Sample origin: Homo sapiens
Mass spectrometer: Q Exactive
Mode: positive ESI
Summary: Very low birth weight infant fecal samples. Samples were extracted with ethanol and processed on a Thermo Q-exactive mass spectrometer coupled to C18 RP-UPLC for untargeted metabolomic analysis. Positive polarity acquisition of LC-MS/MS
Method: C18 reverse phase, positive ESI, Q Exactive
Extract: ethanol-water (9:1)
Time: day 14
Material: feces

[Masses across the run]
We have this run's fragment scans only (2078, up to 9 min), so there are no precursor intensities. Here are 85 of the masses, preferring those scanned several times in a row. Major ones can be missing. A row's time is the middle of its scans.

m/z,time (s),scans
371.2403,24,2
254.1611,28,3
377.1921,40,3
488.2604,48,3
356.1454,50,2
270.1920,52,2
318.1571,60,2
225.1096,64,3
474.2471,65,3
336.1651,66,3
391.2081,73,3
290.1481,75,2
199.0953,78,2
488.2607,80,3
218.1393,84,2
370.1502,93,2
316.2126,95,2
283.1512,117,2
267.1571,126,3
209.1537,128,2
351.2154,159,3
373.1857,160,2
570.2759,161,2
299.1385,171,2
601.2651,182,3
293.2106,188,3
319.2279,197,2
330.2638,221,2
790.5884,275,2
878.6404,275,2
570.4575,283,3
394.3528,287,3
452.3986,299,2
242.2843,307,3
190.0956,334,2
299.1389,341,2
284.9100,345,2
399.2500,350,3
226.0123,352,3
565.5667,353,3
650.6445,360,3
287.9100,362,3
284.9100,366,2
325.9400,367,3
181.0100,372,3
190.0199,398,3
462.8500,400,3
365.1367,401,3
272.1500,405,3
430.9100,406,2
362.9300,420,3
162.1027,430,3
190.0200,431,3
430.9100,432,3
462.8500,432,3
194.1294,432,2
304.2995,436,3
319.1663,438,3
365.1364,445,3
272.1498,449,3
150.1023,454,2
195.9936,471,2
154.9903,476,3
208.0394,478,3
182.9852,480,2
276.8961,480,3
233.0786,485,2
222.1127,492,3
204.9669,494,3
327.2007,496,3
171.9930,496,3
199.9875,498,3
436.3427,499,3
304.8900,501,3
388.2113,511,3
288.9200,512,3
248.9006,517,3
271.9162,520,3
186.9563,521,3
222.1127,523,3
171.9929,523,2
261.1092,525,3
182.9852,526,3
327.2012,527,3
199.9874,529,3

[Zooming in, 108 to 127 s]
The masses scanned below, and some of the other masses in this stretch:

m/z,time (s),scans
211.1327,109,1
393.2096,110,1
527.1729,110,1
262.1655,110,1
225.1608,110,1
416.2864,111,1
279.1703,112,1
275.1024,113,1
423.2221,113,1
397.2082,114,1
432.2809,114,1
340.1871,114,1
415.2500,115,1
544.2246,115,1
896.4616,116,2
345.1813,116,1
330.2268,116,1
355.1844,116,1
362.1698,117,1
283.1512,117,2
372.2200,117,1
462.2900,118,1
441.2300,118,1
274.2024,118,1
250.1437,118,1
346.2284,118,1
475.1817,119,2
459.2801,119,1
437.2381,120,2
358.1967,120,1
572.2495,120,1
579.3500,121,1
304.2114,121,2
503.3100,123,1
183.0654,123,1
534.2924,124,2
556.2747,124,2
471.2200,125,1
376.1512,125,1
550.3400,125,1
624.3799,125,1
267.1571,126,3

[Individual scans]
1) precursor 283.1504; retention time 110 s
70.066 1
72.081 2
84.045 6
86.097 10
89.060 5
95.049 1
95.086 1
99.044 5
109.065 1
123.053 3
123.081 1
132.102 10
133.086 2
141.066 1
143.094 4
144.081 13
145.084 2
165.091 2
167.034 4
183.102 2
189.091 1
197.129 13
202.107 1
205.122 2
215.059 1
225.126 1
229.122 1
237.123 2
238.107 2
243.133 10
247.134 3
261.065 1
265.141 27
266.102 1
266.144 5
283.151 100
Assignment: Precursor loses H2O to 265.141. By mass alone: 133.086 C6H13O3+, 89.060 C4H9O2+, 86.097 C5H12N+, 72.081 C4H10N+, 70.066 C4H8N+. Commonly read as 89.060 (polyethylene glycol unit), 86.097 (leucine or isoleucine immonium), though other structures fit. Candidate ion formulas, none certain: C10H23N2O7+, score 0.28.

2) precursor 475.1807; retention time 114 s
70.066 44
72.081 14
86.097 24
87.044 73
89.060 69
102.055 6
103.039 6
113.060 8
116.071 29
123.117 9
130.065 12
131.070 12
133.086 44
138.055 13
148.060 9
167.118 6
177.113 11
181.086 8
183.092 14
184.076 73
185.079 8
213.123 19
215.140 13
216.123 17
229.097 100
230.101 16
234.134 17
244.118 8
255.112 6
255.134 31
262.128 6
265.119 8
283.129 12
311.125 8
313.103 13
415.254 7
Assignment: By mass alone: 130.065 C9H8N+, 123.117 C9H15+, 116.071 C5H10NO2+, 103.039 C4H7O3+, 102.055 C4H8NO2+, 89.060 C4H9O2+, 87.044 C4H7O2+, 86.097 C5H12N+, 72.081 C4H10N+, 70.066 C4H8N+. Commonly read as 89.060 (polyethylene glycol unit), 70.066 (proline immonium), though other structures fit.

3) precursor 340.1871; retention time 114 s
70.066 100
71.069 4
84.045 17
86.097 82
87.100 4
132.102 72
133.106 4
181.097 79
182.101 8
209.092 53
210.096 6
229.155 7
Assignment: [M+H]+ of C16H25N3O5; a weak lead is CCC(C)C(NC(=O)C1CCC(=O)N1)C(=O)N1CCCC1C(=O)O or something close to it.
Annotated peaks: m/z 70.066 C4H8N+; m/z 84.045 C4H6NO+; m/z 86.097 C5H12N+; m/z 132.102 C6H14NO2+; m/z 181.097 C9H13N2O2+; m/z 209.092 C10H13N2O3+; m/z 229.155 C11H21N2O3+
Possible structures for C16H25N3O5 [M+H]+ (probability): CCC(C)C(NC(=O)C1CCC(=O)N1)C(=O)N1CCCC1C(=O)O, p=6%; CC(C)CC(NC(=O)C1CCCN1C(=O)C1CCC(=O)N1)C(=O)O (in silico), p=3%; CCC(C)C(NC(=O)C1CCCN1C(=O)C1CCC(=O)N1)C(=O)O (in silico), p=3%; none of these, p=88%

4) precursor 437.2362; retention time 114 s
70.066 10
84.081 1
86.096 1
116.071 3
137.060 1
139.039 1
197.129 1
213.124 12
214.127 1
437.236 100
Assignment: By mass alone: 116.071 C5H10NO2+, 86.096 C5H12N+, 84.081 C5H10N+, 70.066 C4H8N+. Commonly read as 70.066 (proline immonium), though other structures fit.

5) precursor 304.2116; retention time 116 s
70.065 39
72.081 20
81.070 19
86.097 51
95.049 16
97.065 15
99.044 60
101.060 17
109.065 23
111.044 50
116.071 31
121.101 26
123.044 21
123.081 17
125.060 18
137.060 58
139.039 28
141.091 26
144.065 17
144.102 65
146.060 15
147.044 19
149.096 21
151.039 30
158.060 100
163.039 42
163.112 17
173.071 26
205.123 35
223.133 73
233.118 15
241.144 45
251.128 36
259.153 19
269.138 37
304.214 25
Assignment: Best ion formula, uncertain: C15H30NO5+. Another ion of the same compound would help confirm this.
Annotated peaks: m/z 70.065 C4H8N+; m/z 72.081 C4H10N+; m/z 81.070 C6H9+; m/z 86.097 C5H12N+; m/z 95.049 C6H7O+; m/z 97.065 C6H9O+; m/z 99.044 C5H7O2+; m/z 101.060 C5H9O2+; m/z 109.065 C7H9O+; m/z 111.044 C6H7O2+; m/z 116.071 C5H10NO2+; m/z 121.101 C9H13+; m/z 123.044 C7H7O2+; m/z 123.081 C8H11O+; m/z 125.060 C7H9O2+; m/z 137.060 C8H9O2+; m/z 139.039 C7H7O3+; m/z 141.091 C8H13O2+; m/z 144.065 C6H10NO3+; m/z 144.102 C7H14NO2+; m/z 146.060 C9H8NO+; m/z 147.044 C9H7O2+; m/z 149.096 C10H13O+; m/z 151.039 C8H7O3+; m/z 163.112 C11H15O+; m/z 205.123 C13H17O2+; m/z 223.133 C13H19O3+; m/z 241.144 C13H21O4+; m/z 259.153 C13H23O5+ (C2H7N lost); m/z 304.214 precursor

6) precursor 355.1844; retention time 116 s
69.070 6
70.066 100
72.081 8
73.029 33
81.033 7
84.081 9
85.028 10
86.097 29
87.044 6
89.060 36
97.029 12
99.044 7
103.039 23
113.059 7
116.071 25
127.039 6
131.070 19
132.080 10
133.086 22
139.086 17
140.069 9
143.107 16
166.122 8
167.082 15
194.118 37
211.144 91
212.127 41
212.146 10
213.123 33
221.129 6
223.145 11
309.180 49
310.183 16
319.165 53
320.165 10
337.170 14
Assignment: Precursor loses CH2O2 to 309.180. By mass alone: 132.080 C9H10N+, 116.071 C5H10NO2+, 103.039 C4H7O3+, 97.029 C5H5O2+, 89.060 C4H9O2+, 87.044 C4H7O2+, 86.097 C5H12N+, 85.028 C4H5O2+, 84.081 C5H10N+, 73.029 C3H5O2+, 72.081 C4H10N+, 70.066 C4H8N+, 69.070 C5H9+. Commonly read as 89.060 (polyethylene glycol unit), 86.097 (leucine or isoleucine immonium), 70.066 (proline immonium), though other structures fit. Candidate ion formulas, none certain: C17H27N2O6+, score 0.49.

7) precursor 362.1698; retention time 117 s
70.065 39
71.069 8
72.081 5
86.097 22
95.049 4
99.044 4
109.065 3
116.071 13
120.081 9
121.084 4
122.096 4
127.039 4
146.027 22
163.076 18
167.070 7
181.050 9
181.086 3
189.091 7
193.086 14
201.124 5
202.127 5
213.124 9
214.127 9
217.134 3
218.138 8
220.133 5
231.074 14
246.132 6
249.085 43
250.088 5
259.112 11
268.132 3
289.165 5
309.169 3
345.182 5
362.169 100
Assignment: Comes out with scan 3, and together they fit one molecule, C16H25N3O5, as [M+H]+ there and [M+Na]+ here. Going by this scan only: By mass alone: 127.039 C6H7O3+, 122.096 C8H12N+, 120.081 C8H10N+, 116.071 C5H10NO2+, 86.097 C5H12N+, 72.081 C4H10N+, 70.065 C4H8N+. Commonly read as 120.081 (phenylalanine immonium), 86.097 (leucine or isoleucine immonium), 70.065 (proline immonium), though other structures fit.

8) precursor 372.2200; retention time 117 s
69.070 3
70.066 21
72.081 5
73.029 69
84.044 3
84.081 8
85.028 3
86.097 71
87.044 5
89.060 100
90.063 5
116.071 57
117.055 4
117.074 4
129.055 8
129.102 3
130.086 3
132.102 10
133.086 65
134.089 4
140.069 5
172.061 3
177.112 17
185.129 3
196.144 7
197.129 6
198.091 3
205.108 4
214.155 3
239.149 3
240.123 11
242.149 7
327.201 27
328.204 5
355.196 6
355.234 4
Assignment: Best ion formula, uncertain: C15H34NO9+.
Annotated peaks: m/z 73.029 C3H5O2+; m/z 87.044 C4H7O2+; m/z 89.060 C4H9O2+; m/z 117.055 C5H9O3+; m/z 129.055 C6H9O3+; m/z 133.086 C6H13O3+; m/z 177.112 C8H17O4+; m/z 240.123 C12H18NO4+; m/z 327.201 C14H31O8+ (CH3NO lost); m/z 355.196 C15H31O9+ (NH3 lost)

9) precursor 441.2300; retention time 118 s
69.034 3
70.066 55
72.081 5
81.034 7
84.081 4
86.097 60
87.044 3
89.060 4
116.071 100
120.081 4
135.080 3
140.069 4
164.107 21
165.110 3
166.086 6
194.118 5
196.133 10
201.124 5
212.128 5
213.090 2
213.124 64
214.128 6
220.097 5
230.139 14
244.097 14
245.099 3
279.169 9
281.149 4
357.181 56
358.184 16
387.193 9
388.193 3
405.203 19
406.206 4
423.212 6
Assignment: By mass alone: 116.071 C5H10NO2+, 86.097 C5H12N+, 81.034 C5H5O+, 70.066 C4H8N+. Commonly read as 86.097 (leucine or isoleucine immonium), 70.066 (proline immonium), though other structures fit.

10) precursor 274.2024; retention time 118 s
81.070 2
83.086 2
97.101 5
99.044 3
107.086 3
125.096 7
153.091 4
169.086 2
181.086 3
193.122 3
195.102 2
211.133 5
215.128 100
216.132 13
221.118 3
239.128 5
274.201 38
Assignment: C14H28NO4+; most likely C14H28NO4 as [M]+. No structure assigned.
Annotated peaks: m/z 97.101 C7H13+; m/z 125.096 C8H13O+; m/z 211.133 C12H19O3+; m/z 215.128 C11H19O4+ (C3H9N lost); m/z 274.201 precursor
Possible structures for C14H28NO4 [M]+ (probability): 2-(8-carboxyoctanoyloxy)ethyl-trimethylazanium, C[N+](C)(C)CCOC(=O)CCCCCCCC(=O)O (in silico), p=11%; none of these, p=89%

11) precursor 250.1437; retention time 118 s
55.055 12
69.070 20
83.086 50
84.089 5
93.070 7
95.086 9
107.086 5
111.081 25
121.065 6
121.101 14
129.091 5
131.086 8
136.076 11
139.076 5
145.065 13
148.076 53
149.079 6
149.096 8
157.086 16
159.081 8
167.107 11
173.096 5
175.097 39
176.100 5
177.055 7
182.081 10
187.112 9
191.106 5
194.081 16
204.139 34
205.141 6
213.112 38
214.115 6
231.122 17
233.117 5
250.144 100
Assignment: The ion is C14H20NO3+. Class: Carboxylic acids and derivatives.
Annotated peaks: m/z 55.055 C4H7+; m/z 69.070 C5H9+; m/z 83.086 C6H11+; m/z 93.070 C7H9+; m/z 95.086 C7H11+; m/z 107.086 C8H11+; m/z 111.081 C7H11O+; m/z 121.065 C8H9O+; m/z 121.101 C9H13+; m/z 129.091 C7H13O2+; m/z 131.086 C10H11+; m/z 136.076 C8H10NO+; m/z 139.076 C8H11O2+; m/z 145.065 C10H9O+; m/z 148.076 C9H10NO+; m/z 149.096 C10H13O+; m/z 157.086 C8H13O3+ (C6H7N lost); m/z 159.081 C11H11O+ (C3H9NO2 lost); m/z 167.107 C10H15O2+ (C4H5NO lost); m/z 173.096 C12H13O+ (C2H7NO2 lost); m/z 177.055 C10H9O3+ (C4H11N lost); m/z 182.081 C9H12NO3+ (C5H8 lost); m/z 187.112 C13H15O+ (CH5NO2 lost); m/z 191.106 C12H15O2+ (C2H5NO lost); m/z 194.081 C10H12NO3+ (C4H8 lost); m/z 204.139 C13H18NO+ (CH2O2 lost); m/z 233.117 C14H17O3+ (NH3 lost); m/z 250.144 precursor

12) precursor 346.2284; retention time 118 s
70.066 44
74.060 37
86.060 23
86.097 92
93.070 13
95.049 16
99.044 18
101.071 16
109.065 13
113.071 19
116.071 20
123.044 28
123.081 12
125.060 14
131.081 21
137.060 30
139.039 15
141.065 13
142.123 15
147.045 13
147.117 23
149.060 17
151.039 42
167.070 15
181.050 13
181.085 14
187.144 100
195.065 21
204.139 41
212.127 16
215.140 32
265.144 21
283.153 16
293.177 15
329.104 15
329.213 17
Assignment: By mass alone: 147.117 C11H15+, 141.065 C6H9N2O2+, 131.081 C5H11N2O2+, 125.060 C7H9O2+, 116.071 C5H10NO2+, 113.071 C5H9N2O+, 101.071 C4H9N2O+, 95.049 C6H7O+, 93.070 C7H9+, 86.097 C5H12N+, 86.060 C4H8NO+, 74.060 C3H8NO+, 70.066 C4H8N+. Commonly read as 86.097 (leucine or isoleucine immonium), 70.066 (proline immonium), though other structures fit.

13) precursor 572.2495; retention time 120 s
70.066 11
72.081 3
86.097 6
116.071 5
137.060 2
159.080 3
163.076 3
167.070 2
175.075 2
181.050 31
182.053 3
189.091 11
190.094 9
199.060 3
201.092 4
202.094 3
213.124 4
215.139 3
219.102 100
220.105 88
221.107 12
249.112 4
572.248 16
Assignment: By mass alone: 86.097 C5H12N+, 70.066 C4H8N+.

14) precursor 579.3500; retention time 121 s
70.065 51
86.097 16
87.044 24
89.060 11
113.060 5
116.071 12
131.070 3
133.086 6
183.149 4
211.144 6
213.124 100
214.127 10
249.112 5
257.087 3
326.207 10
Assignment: By mass alone: 116.071 C5H10NO2+, 89.060 C4H9O2+, 87.044 C4H7O2+, 86.097 C5H12N+, 70.065 C4H8N+. Commonly read as 86.097 (leucine or isoleucine immonium), 70.065 (proline immonium), though other structures fit.

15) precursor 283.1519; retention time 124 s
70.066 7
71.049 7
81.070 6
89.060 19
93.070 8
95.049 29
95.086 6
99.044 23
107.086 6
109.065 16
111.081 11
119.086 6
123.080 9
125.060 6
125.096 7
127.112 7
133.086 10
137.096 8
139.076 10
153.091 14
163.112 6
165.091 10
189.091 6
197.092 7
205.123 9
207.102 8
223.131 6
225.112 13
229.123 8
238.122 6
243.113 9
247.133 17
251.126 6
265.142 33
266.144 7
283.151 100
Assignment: Precursor loses H2O to 265.142, CH4O to 251.126, C2H4O2 to 223.131. By mass alone: 119.086 C9H11+, 107.086 C8H11+, 95.086 C7H11+, 93.070 C7H9+, 89.060 C4H9O2+, 81.070 C6H9+, 71.049 C4H7O+, 70.066 C4H8N+. Commonly read as 89.060 (polyethylene glycol unit), 70.066 (proline immonium), though other structures fit.

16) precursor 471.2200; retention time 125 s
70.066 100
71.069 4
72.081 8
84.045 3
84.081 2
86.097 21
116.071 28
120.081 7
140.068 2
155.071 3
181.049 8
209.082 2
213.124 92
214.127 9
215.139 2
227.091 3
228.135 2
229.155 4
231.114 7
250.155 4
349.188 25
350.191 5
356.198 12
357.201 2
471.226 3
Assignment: Best ion formula, uncertain: C24H31N4O6+.
Annotated peaks: m/z 70.066 C4H8N+; m/z 72.081 C4H10N+; m/z 86.097 C5H12N+; m/z 116.071 C5H10NO2+; m/z 120.081 C8H10N+; m/z 181.049 C9H9O4+; m/z 213.124 C10H17N2O3+; m/z 229.155 C11H21N2O3+; m/z 231.114 C13H15N2O2+; m/z 250.155 C13H20N3O2+; m/z 349.188 C17H25N4O4+; m/z 356.198 C20H26N3O3+; m/z 471.226 precursor
Possible structures for C24H30N4O6 [M+H]+ (probability): O=C1CCC(C(=O)NC(Cc2ccccc2)C(=O)N2CCCC2C(=O)N2CCCC2C(=O)O)N1 (in silico), p=13%; none of these, p=87%

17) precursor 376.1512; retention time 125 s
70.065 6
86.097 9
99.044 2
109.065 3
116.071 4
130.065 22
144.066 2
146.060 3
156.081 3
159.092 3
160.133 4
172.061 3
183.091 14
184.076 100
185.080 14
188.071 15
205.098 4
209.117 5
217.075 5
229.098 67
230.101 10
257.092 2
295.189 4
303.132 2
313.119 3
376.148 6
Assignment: Candidate ion formulas, none certain: C18H22N3O6+, score 0.63. If right, neutral C18H21N3O6, [M+H]+. Assuming C18H22N3O6+: assigned ions: 229.098 C13H13N2O2+, 217.075 C15H9N2+, 209.117 C12H17O3+, 205.098 C11H13N2O2+, 188.071 C11H10NO2+, 184.076 C12H10NO+, 183.091 C12H11N2+, 130.065 C9H8N+, 116.071 C5H10NO2+, 86.097 C5H12N+, 70.065 C4H8N+.

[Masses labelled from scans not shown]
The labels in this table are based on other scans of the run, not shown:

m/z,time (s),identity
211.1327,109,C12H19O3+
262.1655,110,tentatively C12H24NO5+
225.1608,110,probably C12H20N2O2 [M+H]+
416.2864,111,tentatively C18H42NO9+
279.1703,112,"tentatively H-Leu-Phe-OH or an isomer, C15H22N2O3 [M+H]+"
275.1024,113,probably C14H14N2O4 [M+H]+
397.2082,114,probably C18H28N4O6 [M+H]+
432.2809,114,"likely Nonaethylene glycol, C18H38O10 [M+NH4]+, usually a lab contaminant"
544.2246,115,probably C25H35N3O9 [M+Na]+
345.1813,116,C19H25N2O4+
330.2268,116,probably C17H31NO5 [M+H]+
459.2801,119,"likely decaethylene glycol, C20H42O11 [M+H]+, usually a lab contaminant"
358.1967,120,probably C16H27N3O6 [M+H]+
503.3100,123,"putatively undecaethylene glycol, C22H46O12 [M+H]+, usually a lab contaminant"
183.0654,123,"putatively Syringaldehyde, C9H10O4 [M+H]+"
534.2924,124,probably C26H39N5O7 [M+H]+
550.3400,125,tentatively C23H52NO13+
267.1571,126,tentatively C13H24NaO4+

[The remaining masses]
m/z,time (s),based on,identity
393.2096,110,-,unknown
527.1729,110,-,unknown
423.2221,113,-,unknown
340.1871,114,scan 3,"tentatively CCC(C)C(NC(=O)C1CCC(=O)N1)C(=O)N1CCCC1C(=O)O or an isomer, C16H25N3O5 [M+H]+"
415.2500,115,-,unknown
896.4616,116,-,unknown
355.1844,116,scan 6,unknown
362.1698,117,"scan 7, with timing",probably [M+Na]+ of the molecule that gives 340.1871 (tentatively CCC(C)C(NC(=O)C1CCC(=O)N1)C(=O)N1CCCC1C(=O)O or an isomer)
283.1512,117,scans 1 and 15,unknown
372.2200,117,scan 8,tentatively C15H34NO9+
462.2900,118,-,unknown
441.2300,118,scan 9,unknown
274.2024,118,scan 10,probably C14H28NO4 [M]+
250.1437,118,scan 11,C14H20NO3+
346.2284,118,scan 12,unknown
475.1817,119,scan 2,unknown
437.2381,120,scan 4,unknown
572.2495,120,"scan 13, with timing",probably [M+K]+ of the molecule that gives 534.2924 (C26H39N5O7)
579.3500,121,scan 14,unknown
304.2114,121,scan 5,tentatively C15H30NO5+
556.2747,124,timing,probably [M+Na]+ of the molecule that gives 534.2924 (C26H39N5O7)
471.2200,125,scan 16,tentatively C24H31N4O6+
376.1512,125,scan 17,unknown
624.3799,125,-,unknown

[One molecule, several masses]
- At 114 s, 2 masses probably come from one molecule, tentatively CCC(C)C(NC(=O)C1CCC(=O)N1)C(=O)N1CCCC1C(=O)O or an isomer (C16H25N3O5): 340.1871 [M+H]+ and 362.1698 [M+Na]+.
- At 124 s, 3 masses probably come from one molecule, C26H39N5O7: 534.2924 [M+H]+, 556.2747 [M+Na]+ and 572.2495 [M+K]+.